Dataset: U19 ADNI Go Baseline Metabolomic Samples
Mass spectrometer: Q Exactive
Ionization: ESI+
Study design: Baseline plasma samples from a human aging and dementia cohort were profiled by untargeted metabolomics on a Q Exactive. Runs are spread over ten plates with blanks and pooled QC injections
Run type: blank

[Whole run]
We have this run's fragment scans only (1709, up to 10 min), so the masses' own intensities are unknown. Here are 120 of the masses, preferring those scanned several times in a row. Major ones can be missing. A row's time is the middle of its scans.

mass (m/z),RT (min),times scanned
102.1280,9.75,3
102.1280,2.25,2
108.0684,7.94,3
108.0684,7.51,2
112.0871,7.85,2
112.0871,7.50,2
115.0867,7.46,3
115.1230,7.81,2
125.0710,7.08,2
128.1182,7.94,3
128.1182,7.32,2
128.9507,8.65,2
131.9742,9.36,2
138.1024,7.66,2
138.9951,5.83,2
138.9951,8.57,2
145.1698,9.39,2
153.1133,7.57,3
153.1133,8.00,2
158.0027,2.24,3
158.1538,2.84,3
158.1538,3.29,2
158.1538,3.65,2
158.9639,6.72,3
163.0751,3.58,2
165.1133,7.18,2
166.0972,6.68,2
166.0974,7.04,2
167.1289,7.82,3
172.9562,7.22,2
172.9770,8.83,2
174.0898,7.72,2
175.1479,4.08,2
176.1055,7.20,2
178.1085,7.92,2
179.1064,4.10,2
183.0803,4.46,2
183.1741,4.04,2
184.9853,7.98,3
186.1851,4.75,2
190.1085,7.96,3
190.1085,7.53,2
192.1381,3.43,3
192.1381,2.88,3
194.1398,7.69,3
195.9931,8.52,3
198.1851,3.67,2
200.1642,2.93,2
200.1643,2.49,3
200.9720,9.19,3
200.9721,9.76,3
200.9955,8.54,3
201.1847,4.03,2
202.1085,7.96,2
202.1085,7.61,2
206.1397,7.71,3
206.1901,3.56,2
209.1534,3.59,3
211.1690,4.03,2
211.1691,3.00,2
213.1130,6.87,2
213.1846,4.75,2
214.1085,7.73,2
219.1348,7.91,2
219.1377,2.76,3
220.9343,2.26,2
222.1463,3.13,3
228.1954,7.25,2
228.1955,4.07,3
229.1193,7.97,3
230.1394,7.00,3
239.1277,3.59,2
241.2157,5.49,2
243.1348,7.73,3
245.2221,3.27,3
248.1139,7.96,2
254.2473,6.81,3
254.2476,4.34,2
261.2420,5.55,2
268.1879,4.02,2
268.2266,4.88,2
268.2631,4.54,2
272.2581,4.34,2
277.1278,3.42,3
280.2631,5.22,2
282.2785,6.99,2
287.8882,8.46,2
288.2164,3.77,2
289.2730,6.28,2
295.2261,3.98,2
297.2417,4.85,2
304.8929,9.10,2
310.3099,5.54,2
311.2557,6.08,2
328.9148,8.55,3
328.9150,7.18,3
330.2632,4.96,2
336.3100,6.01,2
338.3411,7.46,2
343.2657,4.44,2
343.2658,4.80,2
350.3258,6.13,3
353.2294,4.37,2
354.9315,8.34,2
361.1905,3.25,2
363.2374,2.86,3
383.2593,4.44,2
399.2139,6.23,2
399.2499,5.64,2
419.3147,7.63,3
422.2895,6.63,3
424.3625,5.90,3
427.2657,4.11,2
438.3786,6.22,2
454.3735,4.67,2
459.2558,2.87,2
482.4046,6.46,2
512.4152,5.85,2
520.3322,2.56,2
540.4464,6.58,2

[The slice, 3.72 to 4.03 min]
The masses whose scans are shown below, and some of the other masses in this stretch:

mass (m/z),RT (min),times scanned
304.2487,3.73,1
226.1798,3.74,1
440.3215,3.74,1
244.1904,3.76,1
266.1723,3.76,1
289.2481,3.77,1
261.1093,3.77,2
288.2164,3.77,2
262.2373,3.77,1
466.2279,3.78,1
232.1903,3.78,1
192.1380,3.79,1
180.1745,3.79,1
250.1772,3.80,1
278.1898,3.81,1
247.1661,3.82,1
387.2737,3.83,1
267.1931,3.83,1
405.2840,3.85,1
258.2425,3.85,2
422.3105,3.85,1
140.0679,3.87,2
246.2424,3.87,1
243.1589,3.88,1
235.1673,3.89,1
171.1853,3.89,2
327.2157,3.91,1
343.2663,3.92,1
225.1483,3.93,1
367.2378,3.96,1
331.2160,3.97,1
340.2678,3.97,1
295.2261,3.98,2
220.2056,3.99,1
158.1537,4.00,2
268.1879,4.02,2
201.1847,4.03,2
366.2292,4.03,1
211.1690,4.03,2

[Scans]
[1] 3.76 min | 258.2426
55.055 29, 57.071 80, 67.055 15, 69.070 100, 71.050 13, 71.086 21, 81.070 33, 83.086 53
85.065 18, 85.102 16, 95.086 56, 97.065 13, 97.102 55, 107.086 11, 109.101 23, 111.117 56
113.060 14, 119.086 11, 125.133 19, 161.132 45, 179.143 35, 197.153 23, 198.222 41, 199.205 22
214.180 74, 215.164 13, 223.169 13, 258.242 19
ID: Composition C15H32NO2+; not identified further.
Peak formulas, by exact mass:
55.055: C4H7+
57.071: C4H9+
67.055: C5H7+
69.070: C5H9+ loss of C10H23NO2
71.050: C4H7O+ loss of C11H25NO
71.086: C5H11+ loss of C10H21NO2
81.070: C6H9+
83.086: C6H11+ loss of C9H21NO2
85.065: C5H9O+ loss of C10H23NO
85.102: C6H13+ loss of C9H19NO2
95.086: C7H11+
97.065: C6H9O+
97.102: C7H13+ loss of C8H19NO2
107.086: C8H11+
109.101: C8H13+
111.117: C8H15+ loss of C7H17NO2
113.060: C6H9O2+
119.086: C9H11+
125.133: C9H17+ loss of C6H15NO2
198.222: C13H28N+ loss of C2H4O2
199.205: C13H27O+ loss of C2H5NO
214.180: C12H24NO2+ loss of C3H8
258.242: C15H32NO2+ (precursor)

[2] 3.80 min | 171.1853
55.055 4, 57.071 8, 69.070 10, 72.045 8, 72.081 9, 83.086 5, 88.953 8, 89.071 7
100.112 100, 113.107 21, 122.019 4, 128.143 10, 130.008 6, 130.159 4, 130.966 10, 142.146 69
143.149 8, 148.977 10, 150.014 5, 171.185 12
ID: Ion C10H23N2+, likely [M+H]+ of C10H22N2; structure open.
Peak formulas, by exact mass:
55.055: C4H7+ loss of C6H16N2
57.071: C4H9+ loss of C6H14N2
69.070: C5H9+ loss of C5H14N2
72.081: C4H10N+ loss of C6H13N
83.086: C6H11+ loss of C4H12N2
100.112: C6H14N+ loss of C4H9N
113.107: C6H13N2+ loss of C4H10
128.143: C8H18N+ loss of C2H5N
130.159: C8H20N+ loss of C2H3N
171.185: C10H23N2+ (precursor)
Chance of each structure for C10H22N2 [M+H]+:
N,N,N',N'-tetraethylethene-1,2-diamine, CCN(C=CN(CC)CC)CC 17%
other 83%

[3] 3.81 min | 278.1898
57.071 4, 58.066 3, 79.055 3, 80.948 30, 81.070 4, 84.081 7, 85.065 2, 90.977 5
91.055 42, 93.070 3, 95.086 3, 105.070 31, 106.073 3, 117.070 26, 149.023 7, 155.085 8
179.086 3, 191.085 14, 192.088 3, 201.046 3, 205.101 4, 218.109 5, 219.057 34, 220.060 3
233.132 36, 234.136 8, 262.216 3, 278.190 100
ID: Composition C20H24N+; not identified further. Class: Dibenzocycloheptenes.
Peak formulas, by exact mass:
57.071: C4H9+
58.066: C3H8N+
79.055: C6H7+ loss of C14H17N
81.070: C6H9+ loss of C14H15N
84.081: C5H10N+ loss of C15H14
91.055: C7H7+ loss of C13H17N
93.070: C7H9+ loss of C13H15N
95.086: C7H11+ loss of C13H13N
105.070: C8H9+ loss of C12H15N
117.070: C9H9+ loss of C11H15N
155.085: C12H11+ loss of C8H13N
179.086: C14H11+ loss of C6H13N
191.085: C15H11+ loss of C5H13N
205.101: C16H13+ loss of C4H11N
218.109: C17H14+•
233.132: C18H17+ loss of C2H7N
278.190: C20H24N+ (precursor)

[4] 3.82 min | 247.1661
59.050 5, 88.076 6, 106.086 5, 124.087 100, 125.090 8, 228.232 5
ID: Composition C12H19N6+; not identified further.
Peak formulas, by exact mass:
124.087: C6H10N3+ loss of C6H9N3

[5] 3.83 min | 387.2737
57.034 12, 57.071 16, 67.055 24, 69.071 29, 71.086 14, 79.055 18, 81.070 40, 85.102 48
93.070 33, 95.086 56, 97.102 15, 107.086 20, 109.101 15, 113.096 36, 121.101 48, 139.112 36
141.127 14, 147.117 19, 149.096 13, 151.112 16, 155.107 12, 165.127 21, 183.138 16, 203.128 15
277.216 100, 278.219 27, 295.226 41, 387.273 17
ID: Ion formula probably C21H39O6+.
Peak formulas, by exact mass:
57.034: C3H5O+
57.071: C4H9+
67.055: C5H7+
69.071: C5H9+
71.086: C5H11+
79.055: C6H7+
81.070: C6H9+
85.102: C6H13+
93.070: C7H9+
95.086: C7H11+
97.102: C7H13+
107.086: C8H11+
109.101: C8H13+
113.096: C7H13O+
121.101: C9H13+
139.112: C9H15O+
141.127: C9H17O+
147.117: C11H15+
149.096: C10H13O+
151.112: C10H15O+
155.107: C9H15O2+
165.127: C11H17O+
183.138: C11H19O2+
203.128: C10H19O4+ loss of C11H20O2
277.216: C18H29O2+
387.273: C21H39O6+ (precursor)

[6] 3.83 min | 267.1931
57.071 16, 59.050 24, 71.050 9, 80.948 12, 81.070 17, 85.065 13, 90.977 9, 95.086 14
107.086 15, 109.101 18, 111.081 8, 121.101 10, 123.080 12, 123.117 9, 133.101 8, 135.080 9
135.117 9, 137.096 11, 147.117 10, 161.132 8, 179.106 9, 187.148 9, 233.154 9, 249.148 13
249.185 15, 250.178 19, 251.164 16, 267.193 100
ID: Ion formula probably C14H28NaO3+. Another ion of the same compound would help confirm this.
Peak formulas, by exact mass:
57.071: C4H9+
59.050: C3H7O+
71.050: C4H7O+ loss of C10H21NaO2
81.070: C6H9+
85.065: C5H9O+ loss of C9H19NaO2
95.086: C7H11+
107.086: C8H11+
109.101: C8H13+
111.081: C7H11O+
121.101: C9H13+
123.080: C8H11O+
123.117: C9H15+
133.101: C10H13+
135.117: C10H15+
137.096: C9H13O+
147.117: C11H15+
161.132: C12H17+
267.193: C14H28NaO3+ (precursor)

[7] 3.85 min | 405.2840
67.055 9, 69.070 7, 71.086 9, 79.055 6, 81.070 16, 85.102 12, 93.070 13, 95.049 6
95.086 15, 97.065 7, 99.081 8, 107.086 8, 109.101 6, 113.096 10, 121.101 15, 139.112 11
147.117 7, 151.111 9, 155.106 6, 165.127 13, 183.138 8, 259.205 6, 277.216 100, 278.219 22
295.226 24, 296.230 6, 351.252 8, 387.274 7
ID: A weak lead: MG 18:1;O3, C21H40O7, [M+H]+.
Peak formulas, by exact mass:
67.055: C5H7+
69.070: C5H9+
71.086: C5H11+
79.055: C6H7+
81.070: C6H9+
85.102: C6H13+
93.070: C7H9+
95.049: C6H7O+
95.086: C7H11+
97.065: C6H9O+
99.081: C6H11O+
107.086: C8H11+
109.101: C8H13+
113.096: C7H13O+
121.101: C9H13+
139.112: C9H15O+
147.117: C11H15+
151.111: C10H15O+
155.106: C9H15O2+
165.127: C11H17O+
183.138: C11H19O2+
259.205: C18H27O+
277.216: C18H29O2+
295.226: C18H31O3+
351.252: C21H35O4+ loss of 3 H2O
387.274: C21H39O6+ loss of H2O

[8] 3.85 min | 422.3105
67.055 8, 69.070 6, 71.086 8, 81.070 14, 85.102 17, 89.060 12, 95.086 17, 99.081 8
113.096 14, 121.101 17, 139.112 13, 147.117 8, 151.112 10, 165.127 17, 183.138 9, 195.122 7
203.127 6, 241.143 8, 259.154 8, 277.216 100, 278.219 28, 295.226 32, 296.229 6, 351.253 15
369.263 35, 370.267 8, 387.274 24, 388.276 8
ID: Appears at about the same time as scan 7, and together they fit one molecule, C21H40O7, as [M+H]+ there and [M+NH4]+ here. So this ion is probably C21H44NO7+.
Peak formulas, by exact mass:
67.055: C5H7+
69.070: C5H9+
71.086: C5H11+
81.070: C6H9+
85.102: C6H13+
89.060: C4H9O2+
95.086: C7H11+
99.081: C6H11O+
113.096: C7H13O+
121.101: C9H13+
139.112: C9H15O+
147.117: C11H15+
151.112: C10H15O+
165.127: C11H17O+
183.138: C11H19O2+
195.122: C8H19O5+
203.127: C10H19O4+
277.216: C18H29O2+
295.226: C18H31O3+
351.253: C21H35O4+
387.274: C21H39O6+ loss of H2O + NH3

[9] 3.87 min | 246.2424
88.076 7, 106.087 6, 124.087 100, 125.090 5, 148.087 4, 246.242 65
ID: Ion formula probably C14H32NO2+.

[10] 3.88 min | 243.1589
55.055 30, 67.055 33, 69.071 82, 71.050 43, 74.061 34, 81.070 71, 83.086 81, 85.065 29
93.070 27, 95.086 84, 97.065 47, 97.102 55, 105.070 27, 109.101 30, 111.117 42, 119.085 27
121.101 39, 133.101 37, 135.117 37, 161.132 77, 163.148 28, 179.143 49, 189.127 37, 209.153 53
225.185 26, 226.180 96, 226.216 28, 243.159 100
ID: Composition C13H23O4+; not identified further.
Peak formulas, by exact mass:
55.055: C4H7+ loss of C9H16O4
67.055: C5H7+ loss of C8H16O4
69.071: C5H9+ loss of C8H14O4
71.050: C4H7O+ loss of C9H16O3
81.070: C6H9+ loss of C7H14O4
83.086: C6H11+ loss of C7H12O4
85.065: C5H9O+ loss of C8H14O3
93.070: C7H9+ loss of C6H14O4
95.086: C7H11+ loss of C6H12O4
97.065: C6H9O+ loss of C7H14O3
97.102: C7H13+ loss of C6H10O4
105.070: C8H9+
109.101: C8H13+ loss of C5H10O4
111.117: C8H15+ loss of C5H8O4
119.085: C9H11+
121.101: C9H13+ loss of C4H10O4
133.101: C10H13+
135.117: C10H15+ loss of C3H8O4
161.132: C12H17+
163.148: C12H19+ loss of CH4O4
179.143: C12H19O+ loss of CH2O2 + H2O
189.127: C13H17O+ loss of 3 H2O
243.159: C13H23O4+ (precursor)

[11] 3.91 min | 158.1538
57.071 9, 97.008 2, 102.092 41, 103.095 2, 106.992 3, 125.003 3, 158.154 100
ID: Composition C9H20NO+; not identified further.
Peak formulas, by exact mass:
57.071: C4H9+ loss of C5H11NO
102.092: C5H12NO+ loss of C4H8
158.154: C9H20NO+ (precursor)

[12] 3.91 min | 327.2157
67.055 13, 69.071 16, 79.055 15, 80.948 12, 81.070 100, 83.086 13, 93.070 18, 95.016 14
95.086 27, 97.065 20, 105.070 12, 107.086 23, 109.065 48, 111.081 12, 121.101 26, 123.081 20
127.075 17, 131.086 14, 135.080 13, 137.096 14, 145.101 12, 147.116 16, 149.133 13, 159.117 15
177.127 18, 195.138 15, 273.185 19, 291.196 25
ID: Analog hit: FA 18:2;O3 | [M+H-H2O]+ | delta +15.9949 | +O. 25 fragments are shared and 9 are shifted. That gives C18H31O5+. The scaffold is a hypothesis.
Peak formulas, by exact mass:
67.055: C5H7+
69.071: C5H9+
79.055: C6H7+
81.070: C6H9+
83.086: C6H11+
93.070: C7H9+
95.086: C7H11+
97.065: C6H9O+
105.070: C8H9+
107.086: C8H11+
109.065: C7H9O+
111.081: C7H11O+
121.101: C9H13+
123.081: C8H11O+
127.075: C7H11O2+
131.086: C10H11+
135.080: C9H11O+ loss of C9H20O4
137.096: C9H13O+ loss of C9H18O4
145.101: C11H13+
147.116: C11H15+ loss of C7H16O5
149.133: C11H17+ loss of C7H14O5
159.117: C12H15+
177.127: C12H17O+ loss of C6H14O4
195.138: C12H19O2+ loss of C6H12O3
273.185: C18H25O2+ loss of 3 H2O
291.196: C18H27O3+ loss of 2 H2O

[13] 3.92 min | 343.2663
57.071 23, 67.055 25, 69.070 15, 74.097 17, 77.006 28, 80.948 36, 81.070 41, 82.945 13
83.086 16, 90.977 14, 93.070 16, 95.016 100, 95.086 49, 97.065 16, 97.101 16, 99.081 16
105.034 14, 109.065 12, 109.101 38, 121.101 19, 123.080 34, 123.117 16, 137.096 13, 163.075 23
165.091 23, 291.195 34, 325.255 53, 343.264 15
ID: By mass alone: 137.096 C9H13O+, 123.117 C9H15+, 123.080 C8H11O+, 121.101 C9H13+, 109.101 C8H13+, 109.065 C7H9O+, 99.081 C6H11O+, 97.101 C7H13+, 97.065 C6H9O+, 95.086 C7H11+, 93.070 C7H9+, 83.086 C6H11+, 81.070 C6H9+, 69.070 C5H9+. Formula: undetermined. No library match.

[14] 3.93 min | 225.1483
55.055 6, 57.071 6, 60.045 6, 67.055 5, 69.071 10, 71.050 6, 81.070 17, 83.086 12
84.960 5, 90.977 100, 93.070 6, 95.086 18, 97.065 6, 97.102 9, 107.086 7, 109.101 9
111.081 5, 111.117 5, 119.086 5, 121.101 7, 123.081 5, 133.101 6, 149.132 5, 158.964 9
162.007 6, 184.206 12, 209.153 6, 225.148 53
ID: Composition C13H21O3+; not identified further. Some main peaks are unassigned, so the spectrum may be mixed.

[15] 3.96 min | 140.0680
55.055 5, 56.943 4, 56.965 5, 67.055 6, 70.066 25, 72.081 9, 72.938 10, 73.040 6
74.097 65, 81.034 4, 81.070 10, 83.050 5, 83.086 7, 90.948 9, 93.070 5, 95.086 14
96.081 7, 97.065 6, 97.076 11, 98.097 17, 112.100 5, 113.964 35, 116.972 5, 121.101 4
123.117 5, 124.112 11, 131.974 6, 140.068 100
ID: Ion formula probably C5H11NNaO2+. The call may need more than this one scan.

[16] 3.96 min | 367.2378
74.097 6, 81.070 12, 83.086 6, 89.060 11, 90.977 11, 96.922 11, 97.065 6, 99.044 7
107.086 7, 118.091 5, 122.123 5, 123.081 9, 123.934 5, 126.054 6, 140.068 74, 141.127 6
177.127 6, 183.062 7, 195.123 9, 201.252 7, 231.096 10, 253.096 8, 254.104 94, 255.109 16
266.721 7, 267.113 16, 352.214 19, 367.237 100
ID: By mass alone: 141.127 C9H17O+, 123.081 C8H11O+, 107.086 C8H11+, 99.044 C5H7O2+, 97.065 C6H9O+, 89.060 C4H9O2+, 83.086 C6H11+, 81.070 C6H9+, 74.097 C4H12N+. Formula: undetermined. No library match.

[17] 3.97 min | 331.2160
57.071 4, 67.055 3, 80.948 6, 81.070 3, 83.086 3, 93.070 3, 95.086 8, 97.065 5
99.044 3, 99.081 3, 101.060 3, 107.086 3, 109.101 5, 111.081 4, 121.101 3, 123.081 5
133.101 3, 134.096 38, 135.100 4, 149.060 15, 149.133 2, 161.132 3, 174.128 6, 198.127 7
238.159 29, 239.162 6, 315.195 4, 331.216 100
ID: By mass alone: 174.128 C12H16N+, 161.132 C12H17+, 149.133 C11H17+, 134.096 C9H12N+, 133.101 C10H13+, 123.081 C8H11O+, 121.101 C9H13+, 111.081 C7H11O+, 109.101 C8H13+, 107.086 C8H11+, 101.060 C5H9O2+, 99.081 C6H11O+, 99.044 C5H7O2+, 97.065 C6H9O+, 95.086 C7H11+, 93.070 C7H9+, 83.086 C6H11+, 81.070 C6H9+, 67.055 C5H7+. Formula: undetermined. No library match.

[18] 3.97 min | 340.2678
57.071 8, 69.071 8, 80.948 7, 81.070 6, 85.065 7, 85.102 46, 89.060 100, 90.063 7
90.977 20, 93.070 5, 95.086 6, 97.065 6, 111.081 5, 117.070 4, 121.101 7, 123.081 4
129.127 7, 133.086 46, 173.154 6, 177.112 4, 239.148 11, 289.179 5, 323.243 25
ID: Ion C16H38NO6+, likely [M+NH4]+ of C16H34O6; structure open.
Peak formulas, by exact mass:
57.071: C4H9+
69.071: C5H9+
81.070: C6H9+
85.065: C5H9O+
85.102: C6H13+
89.060: C4H9O2+
93.070: C7H9+
95.086: C7H11+
97.065: C6H9O+
111.081: C7H11O+
117.070: C9H9+
121.101: C9H13+
123.081: C8H11O+
129.127: C8H17O+
133.086: C6H13O3+
173.154: C10H21O2+
177.112: C8H17O4+
239.148: C10H23O6+ loss of C6H15N
323.243: C16H35O6+ loss of NH3

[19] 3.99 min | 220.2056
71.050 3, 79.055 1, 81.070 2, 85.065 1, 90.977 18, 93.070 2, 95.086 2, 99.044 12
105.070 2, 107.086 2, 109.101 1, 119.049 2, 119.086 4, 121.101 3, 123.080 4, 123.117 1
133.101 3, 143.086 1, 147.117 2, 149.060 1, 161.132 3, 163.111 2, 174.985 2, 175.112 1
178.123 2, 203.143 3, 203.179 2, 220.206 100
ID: Ion formula probably C15H26N+.

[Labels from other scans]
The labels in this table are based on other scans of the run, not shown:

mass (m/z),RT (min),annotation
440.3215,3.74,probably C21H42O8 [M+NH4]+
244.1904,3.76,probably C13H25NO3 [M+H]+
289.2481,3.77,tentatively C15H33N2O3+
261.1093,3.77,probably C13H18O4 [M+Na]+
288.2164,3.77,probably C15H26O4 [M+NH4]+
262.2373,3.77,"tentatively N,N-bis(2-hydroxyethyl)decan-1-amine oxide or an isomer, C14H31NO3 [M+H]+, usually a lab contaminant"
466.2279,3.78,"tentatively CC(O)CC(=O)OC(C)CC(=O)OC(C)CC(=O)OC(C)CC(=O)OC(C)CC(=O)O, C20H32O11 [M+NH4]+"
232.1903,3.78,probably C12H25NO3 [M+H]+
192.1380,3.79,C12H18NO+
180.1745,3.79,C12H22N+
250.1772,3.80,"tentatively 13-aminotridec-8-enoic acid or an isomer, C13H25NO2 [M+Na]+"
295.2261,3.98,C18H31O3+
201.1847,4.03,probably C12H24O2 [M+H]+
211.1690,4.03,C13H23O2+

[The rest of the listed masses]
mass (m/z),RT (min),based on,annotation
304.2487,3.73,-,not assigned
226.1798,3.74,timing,probably [M+H-H2O]+ of the molecule that gives 244.1904 (C13H25NO3)
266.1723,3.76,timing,probably [M+Na]+ of the molecule that gives 244.1904 (C13H25NO3)
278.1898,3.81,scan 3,C20H24N+
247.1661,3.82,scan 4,C12H19N6+
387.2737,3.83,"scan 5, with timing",probably [M+H-H2O]+ of the molecule that gives 405.2840 (tentatively MG 18:1;O3)
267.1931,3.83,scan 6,tentatively C14H28NaO3+
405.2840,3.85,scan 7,"tentatively MG 18:1;O3, C21H40O7 [M+H]+"
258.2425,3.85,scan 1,C15H32NO2+
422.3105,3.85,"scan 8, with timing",probably [M+NH4]+ of the molecule that gives 405.2840 (tentatively MG 18:1;O3)
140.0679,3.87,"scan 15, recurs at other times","tentatively C5H11NNaO2+ (perhaps background, or a peak's tail)"
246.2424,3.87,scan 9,tentatively C14H32NO2+
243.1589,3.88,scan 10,C13H23O4+
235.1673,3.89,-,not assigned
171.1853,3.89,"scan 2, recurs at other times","probably C10H22N2 [M+H]+ (perhaps background, or a peak's tail)"
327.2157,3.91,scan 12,C18H31O5+
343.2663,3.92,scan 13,not assigned
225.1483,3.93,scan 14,probably C13H21O3+ (the spectrum may be mixed)
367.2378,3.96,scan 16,not assigned
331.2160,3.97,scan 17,not assigned
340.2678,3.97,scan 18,probably C16H34O6 [M+NH4]+
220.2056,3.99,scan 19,tentatively C15H26N+
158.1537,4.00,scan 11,C9H20NO+
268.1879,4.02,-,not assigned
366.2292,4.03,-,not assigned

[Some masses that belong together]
- At 3.76 min, 3 masses probably come from one molecule, C13H25NO3: 244.1904 [M+H]+, 266.1723 [M+Na]+ and 226.1798 [M+H-H2O]+.
- At 3.85 min, 3 masses probably come from one molecule, tentatively MG 18:1;O3 (C21H40O7): 405.2840 [M+H]+, 422.3105 [M+NH4]+ and 387.2737 [M+H-H2O]+.